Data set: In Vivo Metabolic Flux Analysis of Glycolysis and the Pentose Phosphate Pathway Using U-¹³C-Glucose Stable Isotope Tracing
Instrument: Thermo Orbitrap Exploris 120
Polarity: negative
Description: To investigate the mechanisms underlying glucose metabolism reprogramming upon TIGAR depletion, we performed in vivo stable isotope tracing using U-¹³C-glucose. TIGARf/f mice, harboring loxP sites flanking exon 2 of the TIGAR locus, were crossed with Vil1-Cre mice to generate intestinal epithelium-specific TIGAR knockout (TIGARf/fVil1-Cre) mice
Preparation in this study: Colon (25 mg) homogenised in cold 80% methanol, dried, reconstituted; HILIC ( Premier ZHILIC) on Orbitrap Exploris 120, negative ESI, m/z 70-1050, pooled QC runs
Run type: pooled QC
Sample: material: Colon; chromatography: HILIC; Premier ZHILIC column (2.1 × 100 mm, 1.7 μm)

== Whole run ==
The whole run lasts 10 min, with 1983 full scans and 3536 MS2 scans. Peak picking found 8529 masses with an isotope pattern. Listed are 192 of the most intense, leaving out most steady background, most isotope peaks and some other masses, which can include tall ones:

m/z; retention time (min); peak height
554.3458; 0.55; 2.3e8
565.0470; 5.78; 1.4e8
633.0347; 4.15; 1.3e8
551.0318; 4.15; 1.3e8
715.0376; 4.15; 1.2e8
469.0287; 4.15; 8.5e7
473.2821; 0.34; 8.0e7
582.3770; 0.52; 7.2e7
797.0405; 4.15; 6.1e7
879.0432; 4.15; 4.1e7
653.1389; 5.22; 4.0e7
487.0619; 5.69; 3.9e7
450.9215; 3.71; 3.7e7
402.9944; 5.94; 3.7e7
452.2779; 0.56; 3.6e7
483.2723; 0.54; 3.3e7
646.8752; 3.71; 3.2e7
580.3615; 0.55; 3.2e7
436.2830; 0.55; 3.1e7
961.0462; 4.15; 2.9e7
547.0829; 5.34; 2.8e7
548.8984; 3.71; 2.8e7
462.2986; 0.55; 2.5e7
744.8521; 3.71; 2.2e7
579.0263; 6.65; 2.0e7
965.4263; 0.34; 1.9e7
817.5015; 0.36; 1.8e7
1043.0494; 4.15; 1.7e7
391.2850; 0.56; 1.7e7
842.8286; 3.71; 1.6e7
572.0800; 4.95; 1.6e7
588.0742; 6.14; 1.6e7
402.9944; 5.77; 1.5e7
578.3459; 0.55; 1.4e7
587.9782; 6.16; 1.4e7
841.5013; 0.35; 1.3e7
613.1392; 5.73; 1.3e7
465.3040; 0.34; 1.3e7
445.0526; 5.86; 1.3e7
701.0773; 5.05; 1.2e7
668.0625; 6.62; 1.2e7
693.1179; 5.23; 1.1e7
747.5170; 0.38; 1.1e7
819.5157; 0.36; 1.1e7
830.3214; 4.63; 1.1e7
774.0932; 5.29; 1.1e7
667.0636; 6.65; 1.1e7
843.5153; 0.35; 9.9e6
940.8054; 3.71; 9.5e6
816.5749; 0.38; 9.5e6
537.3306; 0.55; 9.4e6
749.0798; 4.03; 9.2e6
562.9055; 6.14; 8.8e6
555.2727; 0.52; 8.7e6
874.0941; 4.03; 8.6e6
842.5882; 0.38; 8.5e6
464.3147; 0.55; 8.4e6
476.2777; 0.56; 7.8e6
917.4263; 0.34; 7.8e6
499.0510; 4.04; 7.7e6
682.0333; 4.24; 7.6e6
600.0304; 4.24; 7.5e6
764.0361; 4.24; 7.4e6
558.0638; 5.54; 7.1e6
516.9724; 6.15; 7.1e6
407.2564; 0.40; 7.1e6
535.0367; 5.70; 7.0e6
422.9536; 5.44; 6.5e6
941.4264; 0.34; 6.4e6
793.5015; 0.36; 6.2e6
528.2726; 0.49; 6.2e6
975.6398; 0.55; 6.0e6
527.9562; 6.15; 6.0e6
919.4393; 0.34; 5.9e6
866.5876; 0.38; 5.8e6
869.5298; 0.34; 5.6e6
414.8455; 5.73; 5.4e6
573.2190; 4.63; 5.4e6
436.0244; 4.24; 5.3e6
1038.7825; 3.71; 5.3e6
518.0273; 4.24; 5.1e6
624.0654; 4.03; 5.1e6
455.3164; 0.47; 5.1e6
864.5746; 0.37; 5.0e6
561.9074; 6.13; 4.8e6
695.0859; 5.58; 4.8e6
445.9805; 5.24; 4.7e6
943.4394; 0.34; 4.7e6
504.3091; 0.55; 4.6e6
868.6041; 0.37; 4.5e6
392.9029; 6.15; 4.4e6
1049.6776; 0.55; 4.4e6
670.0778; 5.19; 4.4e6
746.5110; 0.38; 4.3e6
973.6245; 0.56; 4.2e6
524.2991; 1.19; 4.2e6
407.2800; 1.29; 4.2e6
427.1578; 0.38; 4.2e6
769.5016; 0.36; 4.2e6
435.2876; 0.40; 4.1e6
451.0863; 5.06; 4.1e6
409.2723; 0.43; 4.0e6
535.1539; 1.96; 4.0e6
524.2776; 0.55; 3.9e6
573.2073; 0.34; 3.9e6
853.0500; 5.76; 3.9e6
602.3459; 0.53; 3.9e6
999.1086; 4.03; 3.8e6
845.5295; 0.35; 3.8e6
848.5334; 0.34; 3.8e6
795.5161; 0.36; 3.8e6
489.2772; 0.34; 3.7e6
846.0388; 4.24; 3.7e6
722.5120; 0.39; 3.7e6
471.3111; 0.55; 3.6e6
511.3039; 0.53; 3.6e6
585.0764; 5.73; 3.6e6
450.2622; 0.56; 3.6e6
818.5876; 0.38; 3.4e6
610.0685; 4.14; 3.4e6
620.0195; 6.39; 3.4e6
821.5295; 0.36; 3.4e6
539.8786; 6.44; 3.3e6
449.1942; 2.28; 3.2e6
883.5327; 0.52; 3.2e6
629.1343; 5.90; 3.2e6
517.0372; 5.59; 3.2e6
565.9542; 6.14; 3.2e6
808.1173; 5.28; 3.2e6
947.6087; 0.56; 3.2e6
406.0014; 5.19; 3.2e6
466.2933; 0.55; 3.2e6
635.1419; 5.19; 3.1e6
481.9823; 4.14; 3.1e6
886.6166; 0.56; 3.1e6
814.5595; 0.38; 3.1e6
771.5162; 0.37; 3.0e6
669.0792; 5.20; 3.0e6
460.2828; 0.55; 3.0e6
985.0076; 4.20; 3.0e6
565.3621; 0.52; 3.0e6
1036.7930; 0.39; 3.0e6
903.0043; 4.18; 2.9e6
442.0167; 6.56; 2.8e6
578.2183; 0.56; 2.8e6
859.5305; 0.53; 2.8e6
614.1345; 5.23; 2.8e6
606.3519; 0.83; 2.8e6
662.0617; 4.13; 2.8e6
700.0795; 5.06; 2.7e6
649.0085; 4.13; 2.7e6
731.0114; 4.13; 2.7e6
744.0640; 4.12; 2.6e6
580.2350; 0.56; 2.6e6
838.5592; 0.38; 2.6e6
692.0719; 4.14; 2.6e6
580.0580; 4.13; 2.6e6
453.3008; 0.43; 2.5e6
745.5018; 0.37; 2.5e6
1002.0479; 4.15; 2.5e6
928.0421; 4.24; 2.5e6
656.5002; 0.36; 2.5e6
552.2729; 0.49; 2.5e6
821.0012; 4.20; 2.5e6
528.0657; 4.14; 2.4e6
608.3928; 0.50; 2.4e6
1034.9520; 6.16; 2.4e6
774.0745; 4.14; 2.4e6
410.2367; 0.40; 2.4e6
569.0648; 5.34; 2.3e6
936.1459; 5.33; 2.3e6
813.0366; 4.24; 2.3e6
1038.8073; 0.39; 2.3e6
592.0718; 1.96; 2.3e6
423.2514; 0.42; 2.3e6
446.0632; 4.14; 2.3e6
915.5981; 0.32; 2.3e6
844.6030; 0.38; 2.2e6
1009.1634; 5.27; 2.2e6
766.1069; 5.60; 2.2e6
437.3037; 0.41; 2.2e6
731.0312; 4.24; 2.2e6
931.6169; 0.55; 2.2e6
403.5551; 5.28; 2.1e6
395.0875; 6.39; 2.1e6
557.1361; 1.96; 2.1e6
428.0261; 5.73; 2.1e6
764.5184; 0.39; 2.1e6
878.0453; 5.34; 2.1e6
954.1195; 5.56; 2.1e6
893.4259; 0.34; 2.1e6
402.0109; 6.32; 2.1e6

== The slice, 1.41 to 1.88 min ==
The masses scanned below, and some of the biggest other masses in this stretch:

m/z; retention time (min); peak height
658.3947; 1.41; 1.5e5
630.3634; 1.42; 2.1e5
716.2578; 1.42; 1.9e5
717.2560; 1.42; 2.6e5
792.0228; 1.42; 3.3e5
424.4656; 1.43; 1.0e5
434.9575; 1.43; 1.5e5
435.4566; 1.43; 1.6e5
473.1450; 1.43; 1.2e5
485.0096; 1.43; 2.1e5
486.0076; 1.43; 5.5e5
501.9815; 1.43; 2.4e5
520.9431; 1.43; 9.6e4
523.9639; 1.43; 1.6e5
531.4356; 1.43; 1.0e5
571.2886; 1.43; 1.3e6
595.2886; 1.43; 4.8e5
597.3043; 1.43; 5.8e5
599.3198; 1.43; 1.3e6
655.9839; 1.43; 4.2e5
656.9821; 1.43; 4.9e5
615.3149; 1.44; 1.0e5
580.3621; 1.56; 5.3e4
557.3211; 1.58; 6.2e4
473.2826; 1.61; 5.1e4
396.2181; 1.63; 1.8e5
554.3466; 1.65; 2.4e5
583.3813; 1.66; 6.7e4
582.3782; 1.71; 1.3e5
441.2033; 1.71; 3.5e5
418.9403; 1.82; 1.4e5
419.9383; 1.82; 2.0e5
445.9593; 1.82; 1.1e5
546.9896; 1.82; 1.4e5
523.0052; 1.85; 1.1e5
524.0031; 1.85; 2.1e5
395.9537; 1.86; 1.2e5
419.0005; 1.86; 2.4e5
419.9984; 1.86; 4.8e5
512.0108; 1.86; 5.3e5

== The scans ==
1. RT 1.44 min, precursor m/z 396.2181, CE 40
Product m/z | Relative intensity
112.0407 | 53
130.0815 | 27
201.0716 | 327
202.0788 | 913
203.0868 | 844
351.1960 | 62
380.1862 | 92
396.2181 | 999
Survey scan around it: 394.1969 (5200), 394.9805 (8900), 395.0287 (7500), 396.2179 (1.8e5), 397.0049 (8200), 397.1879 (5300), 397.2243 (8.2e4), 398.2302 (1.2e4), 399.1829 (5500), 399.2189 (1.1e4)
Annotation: Ion C24H30NO4-; neutral C24H31NO4, RDBE 10; structure open.
Fragment ions:
m/z 396.2181 C24H30NO4- (precursor)
m/z 380.1862 C23H26NO4- loss of CH4
m/z 351.1960 C23H27O3- loss of CH3NO
m/z 112.0407 C5H6NO2-

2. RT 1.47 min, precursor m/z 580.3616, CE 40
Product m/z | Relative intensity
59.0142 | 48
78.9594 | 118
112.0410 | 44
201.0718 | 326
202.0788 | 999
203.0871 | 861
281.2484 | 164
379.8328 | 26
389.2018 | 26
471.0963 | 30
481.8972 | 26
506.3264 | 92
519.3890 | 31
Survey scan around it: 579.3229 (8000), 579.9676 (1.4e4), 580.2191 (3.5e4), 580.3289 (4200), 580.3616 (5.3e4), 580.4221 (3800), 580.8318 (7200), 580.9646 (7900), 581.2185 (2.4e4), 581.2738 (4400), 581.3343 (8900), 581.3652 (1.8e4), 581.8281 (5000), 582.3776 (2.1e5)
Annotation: Tentatively the lipid LPC 18:1 (C26H52NO7P, [M+CH3COO]-). Estimated probability 0.57. The spectrum may be mixed.
Fragment ions:
m/z 506.3264 C25H49NO7P- loss of C3H6O2
m/z 281.2484 C18H33O2-
m/z 112.0410 C5H6NO2-
m/z 78.9594 O3P-
m/z 59.0142 C2H3O2-

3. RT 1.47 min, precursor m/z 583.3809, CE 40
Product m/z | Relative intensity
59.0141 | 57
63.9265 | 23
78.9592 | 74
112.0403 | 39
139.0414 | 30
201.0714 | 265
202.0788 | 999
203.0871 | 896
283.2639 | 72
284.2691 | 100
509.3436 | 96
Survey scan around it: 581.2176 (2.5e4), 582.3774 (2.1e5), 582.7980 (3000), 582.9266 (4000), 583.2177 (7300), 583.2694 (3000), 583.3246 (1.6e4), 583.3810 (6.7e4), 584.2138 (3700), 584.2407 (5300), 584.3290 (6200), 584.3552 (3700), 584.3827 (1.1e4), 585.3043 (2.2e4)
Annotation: Probably LPC 18:0, C26H54NO7P, as [M+CH3COO]-. The selected precursor is its M+1 isotope peak. Estimated probability 0.73.

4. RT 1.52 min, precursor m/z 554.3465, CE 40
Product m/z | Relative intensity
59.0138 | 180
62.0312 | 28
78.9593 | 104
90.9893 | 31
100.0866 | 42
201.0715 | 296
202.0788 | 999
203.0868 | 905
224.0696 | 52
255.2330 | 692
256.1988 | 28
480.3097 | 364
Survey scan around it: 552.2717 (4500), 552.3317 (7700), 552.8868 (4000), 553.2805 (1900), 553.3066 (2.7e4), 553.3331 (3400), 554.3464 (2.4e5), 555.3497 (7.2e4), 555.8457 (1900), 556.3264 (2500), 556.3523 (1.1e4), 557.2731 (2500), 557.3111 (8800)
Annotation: Composition C26H53NO9P-; not identified further. Estimated probability 1.00. Likely class: Glycerophospholipids.
Fragment ions:
m/z 480.3097 C23H47NO7P- loss of C3H6O2
m/z 255.2330 C16H31O2-
m/z 224.0696 C7H15NO5P-
m/z 78.9593 O3P-
m/z 59.0138 C2H3O2-

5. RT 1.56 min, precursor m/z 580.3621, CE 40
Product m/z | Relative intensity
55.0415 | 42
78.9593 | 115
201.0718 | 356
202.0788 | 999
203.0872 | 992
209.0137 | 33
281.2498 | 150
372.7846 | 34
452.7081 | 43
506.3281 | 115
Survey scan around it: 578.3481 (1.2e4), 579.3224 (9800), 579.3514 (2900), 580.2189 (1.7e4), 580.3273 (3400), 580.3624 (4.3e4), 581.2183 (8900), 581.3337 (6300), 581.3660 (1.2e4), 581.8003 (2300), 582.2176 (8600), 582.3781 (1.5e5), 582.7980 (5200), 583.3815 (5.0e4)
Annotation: Tentatively the lipid LPC 18:1 (C26H52NO7P, [M+CH3COO]-). Estimated probability 0.56.
Fragment ions:
m/z 78.9593 O3P-

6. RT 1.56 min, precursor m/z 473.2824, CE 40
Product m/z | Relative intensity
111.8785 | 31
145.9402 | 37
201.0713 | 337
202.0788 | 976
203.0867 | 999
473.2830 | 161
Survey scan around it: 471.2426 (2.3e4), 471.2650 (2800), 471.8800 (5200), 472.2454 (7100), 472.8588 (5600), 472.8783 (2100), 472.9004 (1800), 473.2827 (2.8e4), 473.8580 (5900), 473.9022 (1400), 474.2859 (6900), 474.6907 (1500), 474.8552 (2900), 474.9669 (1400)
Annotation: Ranked ion formulas (unconfirmed): C28H42O4P-, score 0.37.

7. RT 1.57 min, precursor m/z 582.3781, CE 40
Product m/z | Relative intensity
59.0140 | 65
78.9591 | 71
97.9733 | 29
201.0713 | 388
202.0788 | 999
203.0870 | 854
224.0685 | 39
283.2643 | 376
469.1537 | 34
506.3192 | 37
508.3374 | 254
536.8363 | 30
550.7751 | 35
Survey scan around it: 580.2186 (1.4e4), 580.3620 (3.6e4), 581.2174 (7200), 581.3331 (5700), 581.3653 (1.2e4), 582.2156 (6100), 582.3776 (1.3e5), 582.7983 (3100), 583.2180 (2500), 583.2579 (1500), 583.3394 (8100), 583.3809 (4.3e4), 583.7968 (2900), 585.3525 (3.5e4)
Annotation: Probably LPC 18:0, C26H54NO7P, as [M+CH3COO]-. Estimated probability 0.77.
Fragment ions:
m/z 283.2643 C18H35O2-
m/z 78.9591 O3P-
m/z 59.0140 C2H3O2-

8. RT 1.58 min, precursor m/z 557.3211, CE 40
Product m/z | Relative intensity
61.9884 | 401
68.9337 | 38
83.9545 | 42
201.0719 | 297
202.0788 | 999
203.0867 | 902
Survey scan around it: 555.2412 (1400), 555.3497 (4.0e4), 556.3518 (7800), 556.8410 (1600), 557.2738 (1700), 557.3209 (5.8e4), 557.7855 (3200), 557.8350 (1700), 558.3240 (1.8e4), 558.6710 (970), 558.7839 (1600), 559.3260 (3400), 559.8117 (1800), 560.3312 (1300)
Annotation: Formula only (level 4): ion C23H46FN4O10-; adduct uncertain.

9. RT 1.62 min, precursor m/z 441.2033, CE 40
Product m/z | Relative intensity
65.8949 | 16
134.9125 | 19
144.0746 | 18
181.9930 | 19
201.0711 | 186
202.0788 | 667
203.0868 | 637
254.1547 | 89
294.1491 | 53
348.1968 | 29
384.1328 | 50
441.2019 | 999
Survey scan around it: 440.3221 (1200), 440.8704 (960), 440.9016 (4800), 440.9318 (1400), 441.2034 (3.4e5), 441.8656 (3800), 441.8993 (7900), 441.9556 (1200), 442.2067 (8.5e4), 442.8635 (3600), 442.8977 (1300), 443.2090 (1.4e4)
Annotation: Ranked ion formulas (unconfirmed): C24H29N2O6-, score 0.67. If right, neutral C24H30N2O6, [M-H]-. Assuming C24H29N2O6-: peaks explained: 348.1968 C23H26NO2-, 294.1491 C19H20NO2-, 254.1547 C17H20NO-.

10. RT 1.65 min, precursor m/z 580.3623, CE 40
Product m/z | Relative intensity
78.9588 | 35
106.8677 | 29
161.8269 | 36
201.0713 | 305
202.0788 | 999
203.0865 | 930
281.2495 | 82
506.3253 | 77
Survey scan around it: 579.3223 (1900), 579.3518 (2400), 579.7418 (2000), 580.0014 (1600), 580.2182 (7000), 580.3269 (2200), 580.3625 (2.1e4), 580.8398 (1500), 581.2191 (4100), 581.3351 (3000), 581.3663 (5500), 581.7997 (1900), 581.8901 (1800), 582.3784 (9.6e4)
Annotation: Tentatively the lipid LPC 18:1 (C26H52NO7P, [M+CH3COO]-). Estimated probability 0.56.
Fragment ions:
m/z 506.3253 C25H49NO7P- loss of C3H6O2
m/z 281.2495 C18H33O2-

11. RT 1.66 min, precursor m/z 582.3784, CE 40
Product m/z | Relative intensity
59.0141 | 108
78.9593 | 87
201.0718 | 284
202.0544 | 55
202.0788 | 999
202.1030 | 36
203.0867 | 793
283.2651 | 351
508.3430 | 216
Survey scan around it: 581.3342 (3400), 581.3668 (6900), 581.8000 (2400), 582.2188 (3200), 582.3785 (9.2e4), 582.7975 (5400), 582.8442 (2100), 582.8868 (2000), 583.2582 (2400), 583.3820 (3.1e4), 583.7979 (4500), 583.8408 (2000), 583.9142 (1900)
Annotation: Probably LPC 18:0, C26H54NO7P, as [M+CH3COO]-. Estimated probability 0.77.
Fragment ions:
m/z 283.2651 C18H35O2-
m/z 78.9593 O3P-
m/z 59.0141 C2H3O2-

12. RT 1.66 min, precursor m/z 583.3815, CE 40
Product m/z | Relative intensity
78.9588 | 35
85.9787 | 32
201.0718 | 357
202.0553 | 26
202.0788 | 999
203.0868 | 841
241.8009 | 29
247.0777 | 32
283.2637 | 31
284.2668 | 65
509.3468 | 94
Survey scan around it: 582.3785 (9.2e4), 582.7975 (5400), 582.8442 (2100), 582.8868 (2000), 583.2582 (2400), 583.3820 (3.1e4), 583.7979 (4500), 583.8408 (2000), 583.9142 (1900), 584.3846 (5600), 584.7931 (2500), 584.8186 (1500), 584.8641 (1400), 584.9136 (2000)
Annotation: Probably LPC 18:0, C26H54NO7P, as [M+CH3COO]-. The selected precursor is its M+1 isotope peak. Estimated probability 0.73.

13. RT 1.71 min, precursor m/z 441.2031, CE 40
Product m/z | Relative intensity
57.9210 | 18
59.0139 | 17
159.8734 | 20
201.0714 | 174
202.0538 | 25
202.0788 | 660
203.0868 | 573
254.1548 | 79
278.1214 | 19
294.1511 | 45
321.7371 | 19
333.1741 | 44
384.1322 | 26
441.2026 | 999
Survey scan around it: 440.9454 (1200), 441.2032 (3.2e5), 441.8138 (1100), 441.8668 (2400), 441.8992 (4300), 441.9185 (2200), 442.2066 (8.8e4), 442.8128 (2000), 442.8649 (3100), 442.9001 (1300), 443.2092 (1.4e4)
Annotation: Ranked ion formulas (unconfirmed): C24H29N2O6-, score 0.80. If right, neutral C24H30N2O6, [M-H]-.

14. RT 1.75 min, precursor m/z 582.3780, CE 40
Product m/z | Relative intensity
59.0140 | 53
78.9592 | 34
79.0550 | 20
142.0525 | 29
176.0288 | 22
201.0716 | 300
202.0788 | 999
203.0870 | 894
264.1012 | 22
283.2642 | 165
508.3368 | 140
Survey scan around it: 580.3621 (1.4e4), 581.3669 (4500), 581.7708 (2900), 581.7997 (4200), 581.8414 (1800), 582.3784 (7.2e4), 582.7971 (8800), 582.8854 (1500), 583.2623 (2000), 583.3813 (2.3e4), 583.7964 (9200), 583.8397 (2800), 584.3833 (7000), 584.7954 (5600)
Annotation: C28H57NO9P-; most likely C26H54NO7P as [M+CH3COO]-. No structure assigned. Estimated probability 0.90. Likely class: Glycerophospholipids.
Fragment ions:
m/z 283.2642 C18H35O2-
m/z 59.0140 C2H3O2-

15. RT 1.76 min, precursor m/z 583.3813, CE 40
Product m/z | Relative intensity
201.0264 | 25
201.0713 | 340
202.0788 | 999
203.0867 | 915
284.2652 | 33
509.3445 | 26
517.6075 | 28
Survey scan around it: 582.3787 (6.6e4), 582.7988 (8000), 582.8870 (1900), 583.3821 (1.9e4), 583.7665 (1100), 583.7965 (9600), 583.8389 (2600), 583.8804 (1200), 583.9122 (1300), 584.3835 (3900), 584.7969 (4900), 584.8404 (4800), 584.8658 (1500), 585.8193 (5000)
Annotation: Tentatively the lipid LPC 18:0 (C26H54NO7P, [M+CH3COO]-). The selected precursor is its M+1 isotope peak. Estimated probability 0.61. The spectrum may be mixed.

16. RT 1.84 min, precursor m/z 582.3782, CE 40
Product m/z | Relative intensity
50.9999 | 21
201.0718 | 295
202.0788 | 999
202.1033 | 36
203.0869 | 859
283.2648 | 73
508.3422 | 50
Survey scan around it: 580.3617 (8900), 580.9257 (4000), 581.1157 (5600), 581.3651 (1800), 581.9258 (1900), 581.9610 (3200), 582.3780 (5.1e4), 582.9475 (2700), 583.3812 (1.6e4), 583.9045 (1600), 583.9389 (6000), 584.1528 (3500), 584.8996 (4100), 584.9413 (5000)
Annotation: C28H57NO9P-; most likely C26H54NO7P as [M+CH3COO]-. No structure assigned. Estimated probability 0.90. Likely class: Glycerophospholipids.
Fragment ions:
m/z 508.3422 C25H51NO7P- loss of C3H6O2
m/z 283.2648 C18H35O2-

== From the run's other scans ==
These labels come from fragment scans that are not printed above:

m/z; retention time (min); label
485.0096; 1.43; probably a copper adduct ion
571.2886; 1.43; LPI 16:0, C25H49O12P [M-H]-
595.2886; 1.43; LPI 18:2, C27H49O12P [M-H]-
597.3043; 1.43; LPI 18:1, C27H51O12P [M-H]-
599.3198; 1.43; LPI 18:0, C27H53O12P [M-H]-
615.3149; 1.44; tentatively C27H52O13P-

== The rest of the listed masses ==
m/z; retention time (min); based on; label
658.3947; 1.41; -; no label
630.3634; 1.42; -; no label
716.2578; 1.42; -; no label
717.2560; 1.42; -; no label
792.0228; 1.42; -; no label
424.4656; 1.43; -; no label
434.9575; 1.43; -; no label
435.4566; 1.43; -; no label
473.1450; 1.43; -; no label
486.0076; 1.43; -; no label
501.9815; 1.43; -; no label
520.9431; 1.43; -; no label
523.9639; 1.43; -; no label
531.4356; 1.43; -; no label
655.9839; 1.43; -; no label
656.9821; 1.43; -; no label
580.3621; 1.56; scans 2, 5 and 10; tentatively LPC 18:1, C26H52NO7P [M+CH3COO]- (the spectrum may be mixed)
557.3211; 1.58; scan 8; C23H46FN4O10-
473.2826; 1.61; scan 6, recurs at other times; no label (perhaps background, or a peak's tail)
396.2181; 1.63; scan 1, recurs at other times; C24H30NO4- (perhaps background, or a peak's tail)
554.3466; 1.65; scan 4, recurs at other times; C26H53NO9P- (perhaps background, or a peak's tail)
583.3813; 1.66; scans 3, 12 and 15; perhaps an isotope peak of C28H57NO9P-
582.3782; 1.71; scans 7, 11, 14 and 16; likely LPC 18:0, C26H54NO7P [M+CH3COO]-
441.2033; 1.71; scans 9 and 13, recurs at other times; no label (perhaps background, or a peak's tail)
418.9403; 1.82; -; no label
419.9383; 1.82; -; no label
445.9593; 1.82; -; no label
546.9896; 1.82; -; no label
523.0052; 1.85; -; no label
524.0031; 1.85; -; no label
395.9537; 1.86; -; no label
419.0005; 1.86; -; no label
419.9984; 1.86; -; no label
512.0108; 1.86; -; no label